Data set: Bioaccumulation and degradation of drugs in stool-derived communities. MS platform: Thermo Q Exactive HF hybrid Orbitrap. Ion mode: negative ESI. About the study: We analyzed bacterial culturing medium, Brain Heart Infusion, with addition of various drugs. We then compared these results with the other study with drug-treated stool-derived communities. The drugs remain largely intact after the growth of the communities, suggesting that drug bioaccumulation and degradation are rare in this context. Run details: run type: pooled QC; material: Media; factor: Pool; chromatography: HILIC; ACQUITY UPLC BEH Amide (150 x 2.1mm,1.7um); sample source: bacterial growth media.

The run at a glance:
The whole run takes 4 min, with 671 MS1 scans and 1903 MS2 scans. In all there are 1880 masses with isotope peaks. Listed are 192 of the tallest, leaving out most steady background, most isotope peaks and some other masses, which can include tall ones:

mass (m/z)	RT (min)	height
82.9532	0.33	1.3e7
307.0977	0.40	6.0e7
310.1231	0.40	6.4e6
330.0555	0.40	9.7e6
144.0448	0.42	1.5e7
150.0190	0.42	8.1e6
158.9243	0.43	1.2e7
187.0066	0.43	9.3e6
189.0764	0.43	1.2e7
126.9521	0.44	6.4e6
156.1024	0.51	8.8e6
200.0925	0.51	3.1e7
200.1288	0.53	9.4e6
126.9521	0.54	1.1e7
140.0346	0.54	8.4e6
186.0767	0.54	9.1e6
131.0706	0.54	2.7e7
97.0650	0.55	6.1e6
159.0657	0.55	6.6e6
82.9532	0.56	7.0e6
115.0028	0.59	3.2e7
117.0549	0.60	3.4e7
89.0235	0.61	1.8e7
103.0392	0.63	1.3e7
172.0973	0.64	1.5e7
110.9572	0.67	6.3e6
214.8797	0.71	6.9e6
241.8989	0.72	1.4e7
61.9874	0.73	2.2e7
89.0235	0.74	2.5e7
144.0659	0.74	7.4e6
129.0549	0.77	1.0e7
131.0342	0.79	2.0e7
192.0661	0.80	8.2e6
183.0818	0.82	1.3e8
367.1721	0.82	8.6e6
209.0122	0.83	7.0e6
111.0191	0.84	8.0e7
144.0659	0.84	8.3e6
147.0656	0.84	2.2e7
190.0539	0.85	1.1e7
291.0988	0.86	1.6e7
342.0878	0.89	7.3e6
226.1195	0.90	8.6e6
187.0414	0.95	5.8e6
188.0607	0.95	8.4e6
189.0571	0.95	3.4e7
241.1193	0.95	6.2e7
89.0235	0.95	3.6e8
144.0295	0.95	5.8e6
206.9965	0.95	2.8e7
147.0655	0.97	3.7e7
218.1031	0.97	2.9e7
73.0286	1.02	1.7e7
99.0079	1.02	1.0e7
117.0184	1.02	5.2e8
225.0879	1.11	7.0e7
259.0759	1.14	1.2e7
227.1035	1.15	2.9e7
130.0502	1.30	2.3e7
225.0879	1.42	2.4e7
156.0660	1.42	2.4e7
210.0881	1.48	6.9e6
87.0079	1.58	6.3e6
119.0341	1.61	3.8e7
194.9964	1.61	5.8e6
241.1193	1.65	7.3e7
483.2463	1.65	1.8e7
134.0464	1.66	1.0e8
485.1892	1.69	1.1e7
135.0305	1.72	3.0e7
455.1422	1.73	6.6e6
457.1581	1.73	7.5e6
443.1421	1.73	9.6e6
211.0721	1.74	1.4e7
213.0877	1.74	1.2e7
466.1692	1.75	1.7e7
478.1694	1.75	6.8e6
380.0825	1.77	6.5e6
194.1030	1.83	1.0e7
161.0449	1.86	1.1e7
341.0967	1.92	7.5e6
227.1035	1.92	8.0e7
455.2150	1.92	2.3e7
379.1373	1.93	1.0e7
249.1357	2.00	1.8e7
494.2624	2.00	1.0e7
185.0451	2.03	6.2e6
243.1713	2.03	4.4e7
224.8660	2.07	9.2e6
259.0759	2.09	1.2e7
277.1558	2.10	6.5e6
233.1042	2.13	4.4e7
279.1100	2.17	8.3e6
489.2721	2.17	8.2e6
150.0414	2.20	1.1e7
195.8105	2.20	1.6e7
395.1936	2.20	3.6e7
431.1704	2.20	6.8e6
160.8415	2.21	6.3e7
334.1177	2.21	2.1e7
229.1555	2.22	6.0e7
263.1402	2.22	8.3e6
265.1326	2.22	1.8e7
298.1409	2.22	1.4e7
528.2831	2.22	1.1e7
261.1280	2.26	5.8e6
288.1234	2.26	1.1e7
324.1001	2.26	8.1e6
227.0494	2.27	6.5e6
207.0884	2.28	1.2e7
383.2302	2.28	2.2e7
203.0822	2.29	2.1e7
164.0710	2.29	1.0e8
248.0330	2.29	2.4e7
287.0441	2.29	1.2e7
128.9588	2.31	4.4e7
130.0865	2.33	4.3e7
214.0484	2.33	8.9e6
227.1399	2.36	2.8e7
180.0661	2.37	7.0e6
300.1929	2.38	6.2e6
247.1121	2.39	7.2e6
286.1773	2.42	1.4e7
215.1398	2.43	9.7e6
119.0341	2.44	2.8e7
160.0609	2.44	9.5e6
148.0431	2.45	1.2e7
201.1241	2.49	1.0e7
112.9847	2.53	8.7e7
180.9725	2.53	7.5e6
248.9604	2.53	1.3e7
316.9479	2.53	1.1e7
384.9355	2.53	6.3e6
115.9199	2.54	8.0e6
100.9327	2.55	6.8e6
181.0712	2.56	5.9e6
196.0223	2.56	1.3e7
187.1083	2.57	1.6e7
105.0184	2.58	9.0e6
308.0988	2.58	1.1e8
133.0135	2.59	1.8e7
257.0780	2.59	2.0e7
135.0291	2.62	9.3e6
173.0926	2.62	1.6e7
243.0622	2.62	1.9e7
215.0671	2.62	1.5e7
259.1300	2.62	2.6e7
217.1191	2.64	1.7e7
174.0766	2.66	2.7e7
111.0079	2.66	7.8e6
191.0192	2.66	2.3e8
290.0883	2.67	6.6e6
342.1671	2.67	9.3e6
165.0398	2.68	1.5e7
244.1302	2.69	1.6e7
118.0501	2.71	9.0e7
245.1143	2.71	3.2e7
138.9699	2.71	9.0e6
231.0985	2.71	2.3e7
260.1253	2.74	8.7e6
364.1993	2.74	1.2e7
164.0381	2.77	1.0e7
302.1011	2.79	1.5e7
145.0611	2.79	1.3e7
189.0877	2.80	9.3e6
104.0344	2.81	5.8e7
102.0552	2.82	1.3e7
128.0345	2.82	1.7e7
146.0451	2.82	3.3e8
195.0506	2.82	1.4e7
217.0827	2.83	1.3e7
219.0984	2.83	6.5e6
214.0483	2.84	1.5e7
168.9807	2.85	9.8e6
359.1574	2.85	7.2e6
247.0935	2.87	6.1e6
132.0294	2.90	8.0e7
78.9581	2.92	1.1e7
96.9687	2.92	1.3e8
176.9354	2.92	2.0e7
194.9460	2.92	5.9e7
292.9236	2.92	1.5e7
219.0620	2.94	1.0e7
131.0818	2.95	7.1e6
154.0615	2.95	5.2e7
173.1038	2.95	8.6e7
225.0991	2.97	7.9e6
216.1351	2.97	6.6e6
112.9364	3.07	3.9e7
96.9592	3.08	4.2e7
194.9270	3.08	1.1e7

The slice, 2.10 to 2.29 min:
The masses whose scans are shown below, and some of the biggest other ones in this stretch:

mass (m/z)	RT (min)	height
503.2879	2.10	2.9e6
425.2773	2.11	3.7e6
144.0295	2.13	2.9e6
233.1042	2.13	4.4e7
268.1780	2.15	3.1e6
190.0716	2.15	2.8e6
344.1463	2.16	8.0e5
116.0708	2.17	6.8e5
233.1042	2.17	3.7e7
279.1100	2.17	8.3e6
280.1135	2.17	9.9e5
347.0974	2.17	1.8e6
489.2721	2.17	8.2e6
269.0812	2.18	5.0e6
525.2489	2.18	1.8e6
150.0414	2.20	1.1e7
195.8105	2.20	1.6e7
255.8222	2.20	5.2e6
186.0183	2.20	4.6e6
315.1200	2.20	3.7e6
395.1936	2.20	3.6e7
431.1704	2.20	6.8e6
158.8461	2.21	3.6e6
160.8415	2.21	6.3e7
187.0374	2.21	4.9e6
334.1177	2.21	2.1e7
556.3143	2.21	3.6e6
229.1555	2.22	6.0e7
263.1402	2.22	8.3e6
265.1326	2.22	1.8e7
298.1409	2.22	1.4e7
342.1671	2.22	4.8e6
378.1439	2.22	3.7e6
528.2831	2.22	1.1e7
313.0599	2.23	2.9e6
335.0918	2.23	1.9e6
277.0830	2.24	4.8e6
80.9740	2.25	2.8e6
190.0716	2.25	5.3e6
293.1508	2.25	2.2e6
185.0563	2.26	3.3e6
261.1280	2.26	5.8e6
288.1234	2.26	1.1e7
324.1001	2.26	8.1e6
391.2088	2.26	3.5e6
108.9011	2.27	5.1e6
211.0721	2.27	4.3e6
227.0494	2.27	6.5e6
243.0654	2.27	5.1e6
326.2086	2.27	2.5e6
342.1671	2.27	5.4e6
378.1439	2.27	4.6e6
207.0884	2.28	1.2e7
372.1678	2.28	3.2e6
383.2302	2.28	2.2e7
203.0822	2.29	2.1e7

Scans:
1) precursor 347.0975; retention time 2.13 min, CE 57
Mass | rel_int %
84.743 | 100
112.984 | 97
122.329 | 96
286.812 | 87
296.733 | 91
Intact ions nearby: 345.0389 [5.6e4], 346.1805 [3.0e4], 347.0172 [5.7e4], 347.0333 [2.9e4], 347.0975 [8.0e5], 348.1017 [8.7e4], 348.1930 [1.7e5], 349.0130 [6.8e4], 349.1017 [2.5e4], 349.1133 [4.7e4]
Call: Ion formula probably C13H16N4NaO6-. This ion alone may not settle the call. Much of the strong signal is not assigned to this ion.

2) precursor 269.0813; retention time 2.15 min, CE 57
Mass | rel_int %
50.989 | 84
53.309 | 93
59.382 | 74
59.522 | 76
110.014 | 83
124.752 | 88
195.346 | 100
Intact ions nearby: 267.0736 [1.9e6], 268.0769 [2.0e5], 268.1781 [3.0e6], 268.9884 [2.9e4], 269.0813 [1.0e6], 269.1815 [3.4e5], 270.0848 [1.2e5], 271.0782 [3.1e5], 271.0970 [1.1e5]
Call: The ion is C11H14ClN4O2-. This ion alone may not settle the call. Much of the strong signal is not assigned to this ion.

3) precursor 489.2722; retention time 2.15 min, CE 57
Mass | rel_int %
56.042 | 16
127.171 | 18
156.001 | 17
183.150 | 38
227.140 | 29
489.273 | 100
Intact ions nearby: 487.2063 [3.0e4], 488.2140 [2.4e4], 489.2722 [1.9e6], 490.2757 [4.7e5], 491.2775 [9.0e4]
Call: Ion formula probably C25H37N4O6-. (p = 0.67).
Annotated peaks: 183.150 C10H19N2O- | 227.140 C11H19N2O3- | 489.273 C25H37N4O6- precursor
Chance of each structure for C25H38N4O6 [M-H]-: tyrosyl-l-valyl-l-prolyl-l-leucine, CC(C)CC(NC(=O)C1CCCN1C(=O)C(NC(=O)C(N)Cc1ccc(O)cc1)C(C)C)C(=O)O 37% | not listed 63%

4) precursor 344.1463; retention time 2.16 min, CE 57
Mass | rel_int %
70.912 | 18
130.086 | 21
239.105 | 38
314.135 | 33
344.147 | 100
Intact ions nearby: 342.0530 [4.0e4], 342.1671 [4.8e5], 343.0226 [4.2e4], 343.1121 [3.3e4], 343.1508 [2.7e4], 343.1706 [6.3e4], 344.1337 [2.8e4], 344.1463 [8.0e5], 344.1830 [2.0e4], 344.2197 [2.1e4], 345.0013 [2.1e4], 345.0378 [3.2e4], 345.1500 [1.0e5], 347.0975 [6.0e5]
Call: The ion is C14H22N3O7-. This ion alone may not settle the call.

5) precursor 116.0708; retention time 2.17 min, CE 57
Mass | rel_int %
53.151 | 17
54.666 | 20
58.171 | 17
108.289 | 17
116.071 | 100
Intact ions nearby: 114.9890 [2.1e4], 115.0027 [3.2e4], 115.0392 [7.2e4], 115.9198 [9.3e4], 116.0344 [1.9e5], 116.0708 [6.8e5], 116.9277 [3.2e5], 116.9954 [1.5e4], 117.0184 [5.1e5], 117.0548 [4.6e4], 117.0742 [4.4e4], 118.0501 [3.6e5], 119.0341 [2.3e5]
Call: The ion is C5H10NO2-. This scan alone may not settle the call.

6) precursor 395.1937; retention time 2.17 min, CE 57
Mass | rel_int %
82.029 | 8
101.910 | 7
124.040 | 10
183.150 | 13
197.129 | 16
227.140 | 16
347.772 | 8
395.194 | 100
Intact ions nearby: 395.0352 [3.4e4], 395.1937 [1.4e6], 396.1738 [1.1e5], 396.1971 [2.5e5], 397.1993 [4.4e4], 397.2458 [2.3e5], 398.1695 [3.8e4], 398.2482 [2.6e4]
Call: C18H27N4O6-; most likely C18H28N4O6 as [M-H]-. No structure assigned. (p = 0.93). Likely class: Polypeptides. This scan alone may not settle the call.
Annotated peaks: 82.029 C4H4NO- | 124.040 C6H6NO2- | 183.150 C10H19N2O- | 197.129 C10H17N2O2- | 227.140 C11H19N2O3- | 395.194 C18H27N4O6- precursor
Chance of each structure for C18H28N4O6 [M-H]-: CCC(C)C(NC(=O)C1CCCN1C(=O)CNC(=O)C1CCC(=O)N1)C(=O)O (in silico) 8% | CC(C)CC(NC(=O)C1CCCN1C(=O)CNC(=O)C1CCC(=O)N1)C(=O)O (in silico) 7% | not listed 85%

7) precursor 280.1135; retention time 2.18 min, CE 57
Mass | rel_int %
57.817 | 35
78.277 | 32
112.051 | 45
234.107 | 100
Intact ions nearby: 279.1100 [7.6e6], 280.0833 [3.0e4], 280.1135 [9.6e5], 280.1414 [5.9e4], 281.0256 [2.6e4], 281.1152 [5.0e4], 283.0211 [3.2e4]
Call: Ion formula probably C12H15N4O4-. The selected precursor is its M+1 isotope peak.

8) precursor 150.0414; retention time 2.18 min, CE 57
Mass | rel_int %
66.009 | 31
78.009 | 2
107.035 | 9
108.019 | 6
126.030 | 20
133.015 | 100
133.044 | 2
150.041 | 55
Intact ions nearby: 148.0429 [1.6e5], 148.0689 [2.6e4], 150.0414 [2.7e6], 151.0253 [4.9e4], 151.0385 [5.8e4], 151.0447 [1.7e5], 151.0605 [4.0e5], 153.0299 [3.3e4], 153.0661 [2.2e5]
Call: C5H5N5O, seen as [M-H]-. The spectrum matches guanine, Nc1nc2nc[nH]c2c(=O)[nH]1 (MSI level 2). Belongs to Imidazopyrimidines.
Annotated peaks: 78.009 C3N3- (C2H4N2O lost) | 107.035 C4H3N4- (HNCO lost) | 108.019 C4H2N3O- (CH2N2 lost) | 150.041 C5H4N5O- precursor

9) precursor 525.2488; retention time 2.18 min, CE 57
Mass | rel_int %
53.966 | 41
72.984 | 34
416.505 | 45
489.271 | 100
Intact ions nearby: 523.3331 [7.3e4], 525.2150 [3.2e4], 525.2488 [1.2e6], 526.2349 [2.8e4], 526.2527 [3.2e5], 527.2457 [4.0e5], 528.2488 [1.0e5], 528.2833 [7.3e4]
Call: C25H38ClN4O6-; most likely C25H38N4O6 as [M+Cl]-. No structure assigned. This ion alone may not settle the call. (p = 0.74).
Annotated peaks: 72.984 C3H2Cl- | 489.271 C25H37N4O6- (HCl lost)

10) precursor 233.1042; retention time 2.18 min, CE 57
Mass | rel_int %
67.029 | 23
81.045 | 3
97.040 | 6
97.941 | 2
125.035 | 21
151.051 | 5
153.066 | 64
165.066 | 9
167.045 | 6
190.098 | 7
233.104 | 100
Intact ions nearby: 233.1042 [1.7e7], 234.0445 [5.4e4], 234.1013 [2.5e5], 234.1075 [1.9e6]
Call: Appears at about the same time as scan 2, and the two masses fit one molecule, C11H14N4O2, as [M+Cl]- there and [M-H]- here. [M-H]- of Cyclo(his-pro) (C11H14N4O2); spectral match. c1nc[nH]c1CC1NC(=O)C2CCCN2C1=O. Compound class: Carboxylic acids and derivatives.
Annotated peaks: 67.029 C3H3N2- | 81.045 C4H5N2- | 97.040 C4H5N2O- | 125.035 C5H5N2O2- | 151.051 C7H7N2O2- (C4H6N2 lost) | 153.066 C7H9N2O2- (C4H4N2 lost) | 165.066 C8H9N2O2- (C3H4N2 lost) | 190.098 C10H12N3O- (HNCO lost) | 233.104 C11H13N4O2- precursor

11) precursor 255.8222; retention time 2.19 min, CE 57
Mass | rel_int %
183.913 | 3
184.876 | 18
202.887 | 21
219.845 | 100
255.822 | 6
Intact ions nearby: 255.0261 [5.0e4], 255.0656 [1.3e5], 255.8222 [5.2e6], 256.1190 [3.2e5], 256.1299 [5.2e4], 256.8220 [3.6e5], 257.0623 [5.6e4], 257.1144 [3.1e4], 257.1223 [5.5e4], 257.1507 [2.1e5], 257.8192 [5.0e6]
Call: Reads as inorganic or metal-containing ion. (p = 0.80)

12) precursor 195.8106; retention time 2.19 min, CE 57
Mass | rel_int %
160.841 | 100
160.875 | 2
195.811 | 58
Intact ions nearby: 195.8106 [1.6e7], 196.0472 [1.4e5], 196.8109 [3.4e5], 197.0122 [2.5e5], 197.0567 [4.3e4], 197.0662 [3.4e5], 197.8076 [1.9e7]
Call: Reads as inorganic or metal-containing ion. This scan alone may not settle the call. (p = 0.78)

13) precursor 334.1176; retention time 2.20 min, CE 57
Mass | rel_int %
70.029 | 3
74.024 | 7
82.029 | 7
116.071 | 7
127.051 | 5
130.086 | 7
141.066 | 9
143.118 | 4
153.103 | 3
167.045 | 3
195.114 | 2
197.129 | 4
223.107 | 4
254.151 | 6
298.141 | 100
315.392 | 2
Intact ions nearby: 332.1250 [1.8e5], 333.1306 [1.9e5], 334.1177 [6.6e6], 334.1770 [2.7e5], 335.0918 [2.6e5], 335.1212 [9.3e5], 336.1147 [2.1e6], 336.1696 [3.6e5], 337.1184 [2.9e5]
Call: C13H21ClN3O5-; most likely C13H21N3O5 as [M+Cl]-. No structure assigned. (p = 0.78).
Annotated peaks: 74.024 C2H4NO2- | 82.029 C4H4NO- | 116.071 C5H10NO2- | 127.051 C5H7N2O2- | 130.086 C6H12NO2- | 141.066 C6H9N2O2- | 143.118 C7H15N2O- | 254.151 C12H20N3O3- (CHClO2 lost) | 298.141 C13H20N3O5- (HCl lost)
Chance of each structure for C13H21N3O5 [M+Cl]-: CC(C)CC(NC(=O)C1CCC(=O)N1)C(=O)NCC(=O)O (in silico) 14% | CCC(C)C(NC(=O)C1CCC(=O)N1)C(=O)NCC(=O)O (in silico) 5% | not listed 81%

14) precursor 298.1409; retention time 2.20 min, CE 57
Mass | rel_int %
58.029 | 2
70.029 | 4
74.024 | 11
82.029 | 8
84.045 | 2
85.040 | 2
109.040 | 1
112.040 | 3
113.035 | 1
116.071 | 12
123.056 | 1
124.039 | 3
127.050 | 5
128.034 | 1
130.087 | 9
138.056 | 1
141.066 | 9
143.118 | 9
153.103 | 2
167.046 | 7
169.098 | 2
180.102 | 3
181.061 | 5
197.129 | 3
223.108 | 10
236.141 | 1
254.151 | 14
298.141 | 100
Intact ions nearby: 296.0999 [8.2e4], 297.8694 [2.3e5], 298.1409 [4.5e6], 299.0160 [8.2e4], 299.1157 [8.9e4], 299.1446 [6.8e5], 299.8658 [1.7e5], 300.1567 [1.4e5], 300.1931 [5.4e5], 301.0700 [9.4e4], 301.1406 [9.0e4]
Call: Appears at about the same time as scan 13, and the two masses fit one molecule, C13H21N3O5, as [M+Cl]- there and [M-H]- here. So this ion is probably C13H20N3O5-.
Annotated peaks: 58.029 C2H4NO- | 70.029 C3H4NO- | 74.024 C2H4NO2- | 82.029 C4H4NO- | 84.045 C4H6NO- | 85.040 C3H5N2O- | 109.040 C5H5N2O- | 112.040 C5H6NO2- | 113.035 C4H5N2O2- | 116.071 C5H10NO2- | 123.056 C6H7N2O- | 124.039 C6H6NO2- | 127.050 C5H7N2O2- | 128.034 C5H6NO3- | 130.087 C6H12NO2- | 138.056 C7H8NO2- | 141.066 C6H9N2O2- | 143.118 C7H15N2O- | 153.103 C8H13N2O- | 167.046 C7H7N2O3- | 169.098 C8H13N2O2- | 180.102 C10H14NO2- | 181.061 C8H9N2O3- | 197.129 C10H17N2O2- | 223.108 C11H15N2O3- (C2H5NO2 lost) | 236.141 C12H18N3O2- (CH2O3 lost) | 254.151 C12H20N3O3- (CO2 lost) | 298.141 C13H20N3O5- precursor

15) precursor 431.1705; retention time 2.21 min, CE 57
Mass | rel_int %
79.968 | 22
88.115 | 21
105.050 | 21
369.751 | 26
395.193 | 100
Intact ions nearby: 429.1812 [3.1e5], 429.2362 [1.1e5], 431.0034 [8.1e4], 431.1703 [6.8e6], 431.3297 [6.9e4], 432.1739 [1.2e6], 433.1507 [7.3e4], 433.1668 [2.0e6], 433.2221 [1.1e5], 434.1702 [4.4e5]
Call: Comes out with scan 6, and the two masses fit one molecule, C18H28N4O6, as [M-H]- there and [M+Cl]- here. Going by this scan only: Tentatively CCOC(=O)c1ccc(N=Nc2c(N)nc(N)nc2N2CCN(CCCl)CC2)cc1 (C19H25ClN8O2, [M-H]-). (p = 0.56).
Annotated peaks: 395.193 C19H23N8O2- (HCl lost)
Chance of each structure for C19H25ClN8O2 [M-H]-: CCOC(=O)c1ccc(N=Nc2c(N)nc(N)nc2N2CCN(CCCl)CC2)cc1 56% | not listed 44%

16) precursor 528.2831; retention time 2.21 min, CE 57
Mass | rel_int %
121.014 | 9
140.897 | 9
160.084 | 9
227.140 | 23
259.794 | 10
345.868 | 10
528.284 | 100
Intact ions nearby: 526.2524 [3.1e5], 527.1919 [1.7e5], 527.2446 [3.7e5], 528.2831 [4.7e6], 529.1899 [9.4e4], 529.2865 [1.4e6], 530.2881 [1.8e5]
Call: C27H38N5O6-; most likely C27H39N5O6 as [M-H]-. No structure assigned. (p = 0.93). Likely class: Polypeptides. This scan alone may not settle the call.
Annotated peaks: 227.140 C11H19N2O3- | 528.284 C27H38N5O6- precursor
Chance of each structure for C27H39N5O6 [M-H]-: CC(C)CC(NC(=O)C1CCCN1C(=O)C(Cc1ccccc1)NC(=O)C1CCCN1C(=O)CN)C(=O)O 15% | CCC(C)C(NC(=O)C1CCCN1C(=O)C(Cc1ccccc1)NC(=O)C1CCCN1C(=O)CN)C(=O)O 8% | not listed 77%

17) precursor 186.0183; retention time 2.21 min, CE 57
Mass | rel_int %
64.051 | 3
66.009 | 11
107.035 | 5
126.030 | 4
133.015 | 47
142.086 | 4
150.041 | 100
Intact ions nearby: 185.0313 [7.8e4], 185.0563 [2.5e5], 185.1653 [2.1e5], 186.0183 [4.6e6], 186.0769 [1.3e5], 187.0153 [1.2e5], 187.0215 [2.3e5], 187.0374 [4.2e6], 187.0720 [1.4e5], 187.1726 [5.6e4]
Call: Comes out with scan 8, and the two masses fit one molecule, C5H5N5O, as [M-H]- there and [M+Cl]- here. Likely guanine, Nc1nc(O)c2[nH]cnc2n1 (C5H5N5O, [M+Cl]-). (p = 0.86).
Annotated peaks: 107.035 C4H3N4- (CH2ClNO lost) | 150.041 C5H4N5O- (HCl lost)
Chance of each structure for C5H5N5O [M+Cl]-: guanine, Nc1nc(O)c2[nH]cnc2n1 86% | not listed 14%

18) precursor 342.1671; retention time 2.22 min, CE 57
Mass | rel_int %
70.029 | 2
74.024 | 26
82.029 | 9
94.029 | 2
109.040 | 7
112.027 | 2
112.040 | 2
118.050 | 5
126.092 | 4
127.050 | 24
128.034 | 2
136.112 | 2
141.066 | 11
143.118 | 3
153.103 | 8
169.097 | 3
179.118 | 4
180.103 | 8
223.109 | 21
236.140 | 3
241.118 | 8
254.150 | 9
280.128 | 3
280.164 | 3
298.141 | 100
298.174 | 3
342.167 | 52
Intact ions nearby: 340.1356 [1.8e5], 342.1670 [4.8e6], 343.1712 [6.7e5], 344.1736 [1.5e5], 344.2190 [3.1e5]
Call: C15H24N3O6-; most likely C15H25N3O6 as [M-H]-. No structure assigned.

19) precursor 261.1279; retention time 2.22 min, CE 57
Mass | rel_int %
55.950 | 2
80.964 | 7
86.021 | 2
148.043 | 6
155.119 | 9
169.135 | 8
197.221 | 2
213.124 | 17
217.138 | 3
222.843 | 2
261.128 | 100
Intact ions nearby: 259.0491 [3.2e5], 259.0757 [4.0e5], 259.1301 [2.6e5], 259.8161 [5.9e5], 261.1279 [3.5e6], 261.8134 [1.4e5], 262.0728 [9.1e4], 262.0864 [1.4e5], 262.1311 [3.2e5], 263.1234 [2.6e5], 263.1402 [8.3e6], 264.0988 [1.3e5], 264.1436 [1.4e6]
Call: Tentatively Leu-met, CSCCC(NC(=O)C(N)CC(C)C)C(=O)O or a related isomer (C11H22N2O3S, [M-H]-). (p = 0.54). Likely class: Carboxylic acids and derivatives.
Annotated peaks: 80.964 HO3S- | 148.043 C5H10NO2S- | 155.119 C8H15N2O- | 213.124 C10H17N2O3- (CH4S lost) | 217.138 C10H21N2OS- (CO2 lost) | 261.128 C11H21N2O3S- precursor
Chance of each structure for C11H22N2O3S [M-H]-: H-Ile-Met-OH, CCC(C)C(N)C(=O)NC(CCSC)C(=O)O 18% | Leu-met, CSCCC(NC(=O)C(N)CC(C)C)C(=O)O 18% | not listed 64%

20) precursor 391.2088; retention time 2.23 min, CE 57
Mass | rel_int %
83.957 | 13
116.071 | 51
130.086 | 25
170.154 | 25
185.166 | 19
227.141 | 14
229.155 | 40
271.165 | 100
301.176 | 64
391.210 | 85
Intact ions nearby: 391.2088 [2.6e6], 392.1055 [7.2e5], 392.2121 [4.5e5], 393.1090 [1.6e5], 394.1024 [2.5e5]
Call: Neutral losses: C6H10O5 to 229.155. Formula candidates: C17H31N2O8-, score 0.61. If right, neutral C17H32N2O8, [M-H]-. Assuming C17H31N2O8-: assigned ions: 301.176 C14H25N2O5-, 271.165 C13H23N2O4-, 229.155 C11H21N2O3-, 227.141 C16H19O-, 185.166 C10H21N2O-, 170.154 C10H20NO-, 130.086 C6H12NO2-, 116.071 C5H10NO2-.

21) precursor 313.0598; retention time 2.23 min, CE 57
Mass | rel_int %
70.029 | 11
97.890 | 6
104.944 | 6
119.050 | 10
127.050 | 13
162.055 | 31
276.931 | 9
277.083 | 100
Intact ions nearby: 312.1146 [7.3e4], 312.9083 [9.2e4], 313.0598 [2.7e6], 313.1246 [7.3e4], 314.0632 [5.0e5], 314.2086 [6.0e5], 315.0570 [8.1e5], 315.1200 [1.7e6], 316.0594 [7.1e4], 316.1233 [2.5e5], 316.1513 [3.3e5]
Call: C13H14ClN2O5-; most likely C13H14N2O5 as [M+Cl]-. No structure assigned. (p = 0.84). Likely class: Carboxylic acids and derivatives. This ion alone may not settle the call.
Annotated peaks: 70.029 C3H4NO- | 119.050 C8H7O- | 127.050 C5H7N2O2- | 162.055 C9H8NO2- | 277.083 C13H13N2O5- (HCl lost)

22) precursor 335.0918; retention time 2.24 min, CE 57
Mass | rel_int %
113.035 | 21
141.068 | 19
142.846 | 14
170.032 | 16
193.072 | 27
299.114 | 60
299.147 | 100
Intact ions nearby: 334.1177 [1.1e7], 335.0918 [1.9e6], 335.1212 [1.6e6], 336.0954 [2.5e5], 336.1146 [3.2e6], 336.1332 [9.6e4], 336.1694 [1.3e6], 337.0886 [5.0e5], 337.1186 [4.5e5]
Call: Ion formula probably C15H16ClN4O3-.

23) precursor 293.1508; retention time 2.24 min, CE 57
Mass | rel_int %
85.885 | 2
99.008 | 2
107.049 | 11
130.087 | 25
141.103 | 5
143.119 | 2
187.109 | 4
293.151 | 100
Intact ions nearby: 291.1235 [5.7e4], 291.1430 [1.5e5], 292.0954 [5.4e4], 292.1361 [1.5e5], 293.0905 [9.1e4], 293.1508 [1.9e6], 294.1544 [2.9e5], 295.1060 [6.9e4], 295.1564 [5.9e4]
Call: Tentatively H-Tyr-Leu-OH, CC(C)CC(NC(=O)C(N)Cc1ccc(O)cc1)C(=O)O or a related isomer (C15H22N2O4, [M-H]-). (p = 0.54). Likely class: Carboxylic acids and derivatives.
Annotated peaks: 99.008 C4H3O3- | 107.049 C7H7O- | 130.087 C6H12NO2- | 141.103 C7H13N2O- | 143.119 C7H15N2O- | 187.109 C8H15N2O3- | 293.151 C15H21N2O4- precursor

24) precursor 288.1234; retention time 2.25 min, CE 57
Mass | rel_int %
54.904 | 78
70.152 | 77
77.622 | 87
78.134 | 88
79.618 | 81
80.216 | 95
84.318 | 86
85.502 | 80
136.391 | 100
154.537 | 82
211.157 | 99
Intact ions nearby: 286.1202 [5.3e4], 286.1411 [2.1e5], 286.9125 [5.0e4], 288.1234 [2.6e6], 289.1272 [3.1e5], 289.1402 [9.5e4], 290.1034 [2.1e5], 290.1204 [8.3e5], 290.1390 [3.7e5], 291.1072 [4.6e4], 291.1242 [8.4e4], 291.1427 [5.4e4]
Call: The ion is C11H19ClN5O2-. This ion alone may not settle the call. Much of the strong signal is not assigned to this ion.

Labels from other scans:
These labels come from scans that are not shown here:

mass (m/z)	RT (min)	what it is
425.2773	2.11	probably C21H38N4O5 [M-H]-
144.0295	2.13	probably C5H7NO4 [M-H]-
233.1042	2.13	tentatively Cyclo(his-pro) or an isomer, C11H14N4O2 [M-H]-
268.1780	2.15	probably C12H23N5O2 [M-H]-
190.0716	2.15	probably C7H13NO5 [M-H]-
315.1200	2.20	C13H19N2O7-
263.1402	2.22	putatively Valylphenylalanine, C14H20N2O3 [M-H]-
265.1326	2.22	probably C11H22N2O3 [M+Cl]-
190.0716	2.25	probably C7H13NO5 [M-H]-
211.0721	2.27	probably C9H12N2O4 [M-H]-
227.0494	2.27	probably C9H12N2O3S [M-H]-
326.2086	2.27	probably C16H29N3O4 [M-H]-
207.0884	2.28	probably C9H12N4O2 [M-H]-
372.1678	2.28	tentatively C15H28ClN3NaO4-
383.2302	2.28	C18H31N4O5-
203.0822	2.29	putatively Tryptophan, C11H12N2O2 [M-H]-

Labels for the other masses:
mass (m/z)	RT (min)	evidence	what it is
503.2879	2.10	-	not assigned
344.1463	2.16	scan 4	probably C14H22N3O7-
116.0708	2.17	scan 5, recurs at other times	probably C5H10NO2- (perhaps background, or a peak's tail)
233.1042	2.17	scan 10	putatively Cyclo(his-pro), C11H14N4O2 [M-H]-
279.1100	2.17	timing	probably [M+HCOO]- of the molecule that gives 233.1042 (putatively Cyclo(his-pro))
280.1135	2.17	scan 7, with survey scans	probably an isotope peak of 279.1100
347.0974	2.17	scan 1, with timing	tentatively C13H16N4NaO6- (the spectrum may be mixed), though it may just be [M+CF3COO]- of the molecule that gives 233.1042 (putatively Cyclo(his-pro))
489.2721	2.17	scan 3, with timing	probably [M-H]- of the molecule that gives 525.2489 (C25H38N4O6)
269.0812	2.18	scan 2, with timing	probably [M+Cl]- of the molecule that gives 233.1042 (putatively Cyclo(his-pro))
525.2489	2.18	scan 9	probably C25H38N4O6 [M+Cl]-
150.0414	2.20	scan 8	putatively guanine, C5H5N5O [M-H]-
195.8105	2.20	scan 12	probably an inorganic or metal-containing ion
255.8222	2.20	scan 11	probably an inorganic or metal-containing ion
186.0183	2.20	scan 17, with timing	probably [M+Cl]- of the molecule that gives 150.0414 (putatively guanine)
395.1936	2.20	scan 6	probably C18H28N4O6 [M-H]-
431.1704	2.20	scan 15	tentatively CCOC(=O)c1ccc(N=Nc2c(N)nc(N)nc2N2CCN(CCCl)CC2)cc1, C19H25ClN8O2 [M-H]-
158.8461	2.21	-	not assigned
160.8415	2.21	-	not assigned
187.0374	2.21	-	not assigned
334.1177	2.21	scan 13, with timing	probably [M+Cl]- of the molecule that gives 298.1409 (C13H21N3O5)
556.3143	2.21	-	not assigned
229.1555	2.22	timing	probably [M-H]- of the molecule that gives 265.1326 (C11H22N2O3)
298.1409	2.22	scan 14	probably C13H21N3O5 [M-H]-
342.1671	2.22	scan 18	probably C15H25N3O6 [M-H]-
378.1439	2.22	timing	probably [M+Cl]- of the molecule that gives 342.1671 (C15H25N3O6)
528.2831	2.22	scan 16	probably C27H39N5O6 [M-H]-
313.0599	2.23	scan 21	probably C13H14N2O5 [M+Cl]-
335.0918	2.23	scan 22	tentatively C15H16ClN4O3-
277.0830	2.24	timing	probably [M-H]- of the molecule that gives 313.0599 (C13H14N2O5)
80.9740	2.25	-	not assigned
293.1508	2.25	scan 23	tentatively H-Tyr-Leu-OH or an isomer, C15H22N2O4 [M-H]-
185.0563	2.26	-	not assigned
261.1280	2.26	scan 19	tentatively Leu-met or an isomer, C11H22N2O3S [M-H]-
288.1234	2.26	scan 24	probably C11H19ClN5O2- (the spectrum may be mixed)
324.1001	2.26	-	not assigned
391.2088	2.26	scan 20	not assigned
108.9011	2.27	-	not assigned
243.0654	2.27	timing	probably [M+Cl]- of the molecule that gives 207.0884 (C9H12N4O2)
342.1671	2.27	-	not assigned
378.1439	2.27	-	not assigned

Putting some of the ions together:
- At 2.17 min, 3 masses probably come from one molecule, putatively Cyclo(his-pro) (C11H14N4O2): 233.1042 [M-H]-, 279.1100 [M+HCOO]- and 269.0812 [M+Cl]-.
- At 2.18 min, 2 masses probably come from one molecule, C25H38N4O6: 525.2489 [M+Cl]- and 489.2721 [M-H]-.
- At 2.20 min, 2 masses probably come from one molecule, putatively guanine (C5H5N5O): 150.0414 [M-H]- and 186.0183 [M+Cl]-.
- At 2.22 min, 2 masses probably come from one molecule, C13H21N3O5: 298.1409 [M-H]- and 334.1177 [M+Cl]-.
- At 2.22 min, 2 masses probably come from one molecule, C15H25N3O6: 342.1671 [M-H]- and 378.1439 [M+Cl]-.
- At 2.22 min, 2 masses probably come from one molecule, C11H22N2O3: 265.1326 [M+Cl]- and 229.1555 [M-H]-.
- At 2.23 min, 2 masses probably come from one molecule, C13H14N2O5: 313.0599 [M+Cl]- and 277.0830 [M-H]-.
- At 2.28 min, 2 masses probably come from one molecule, C9H12N4O2: 207.0884 [M-H]- and 243.0654 [M+Cl]-.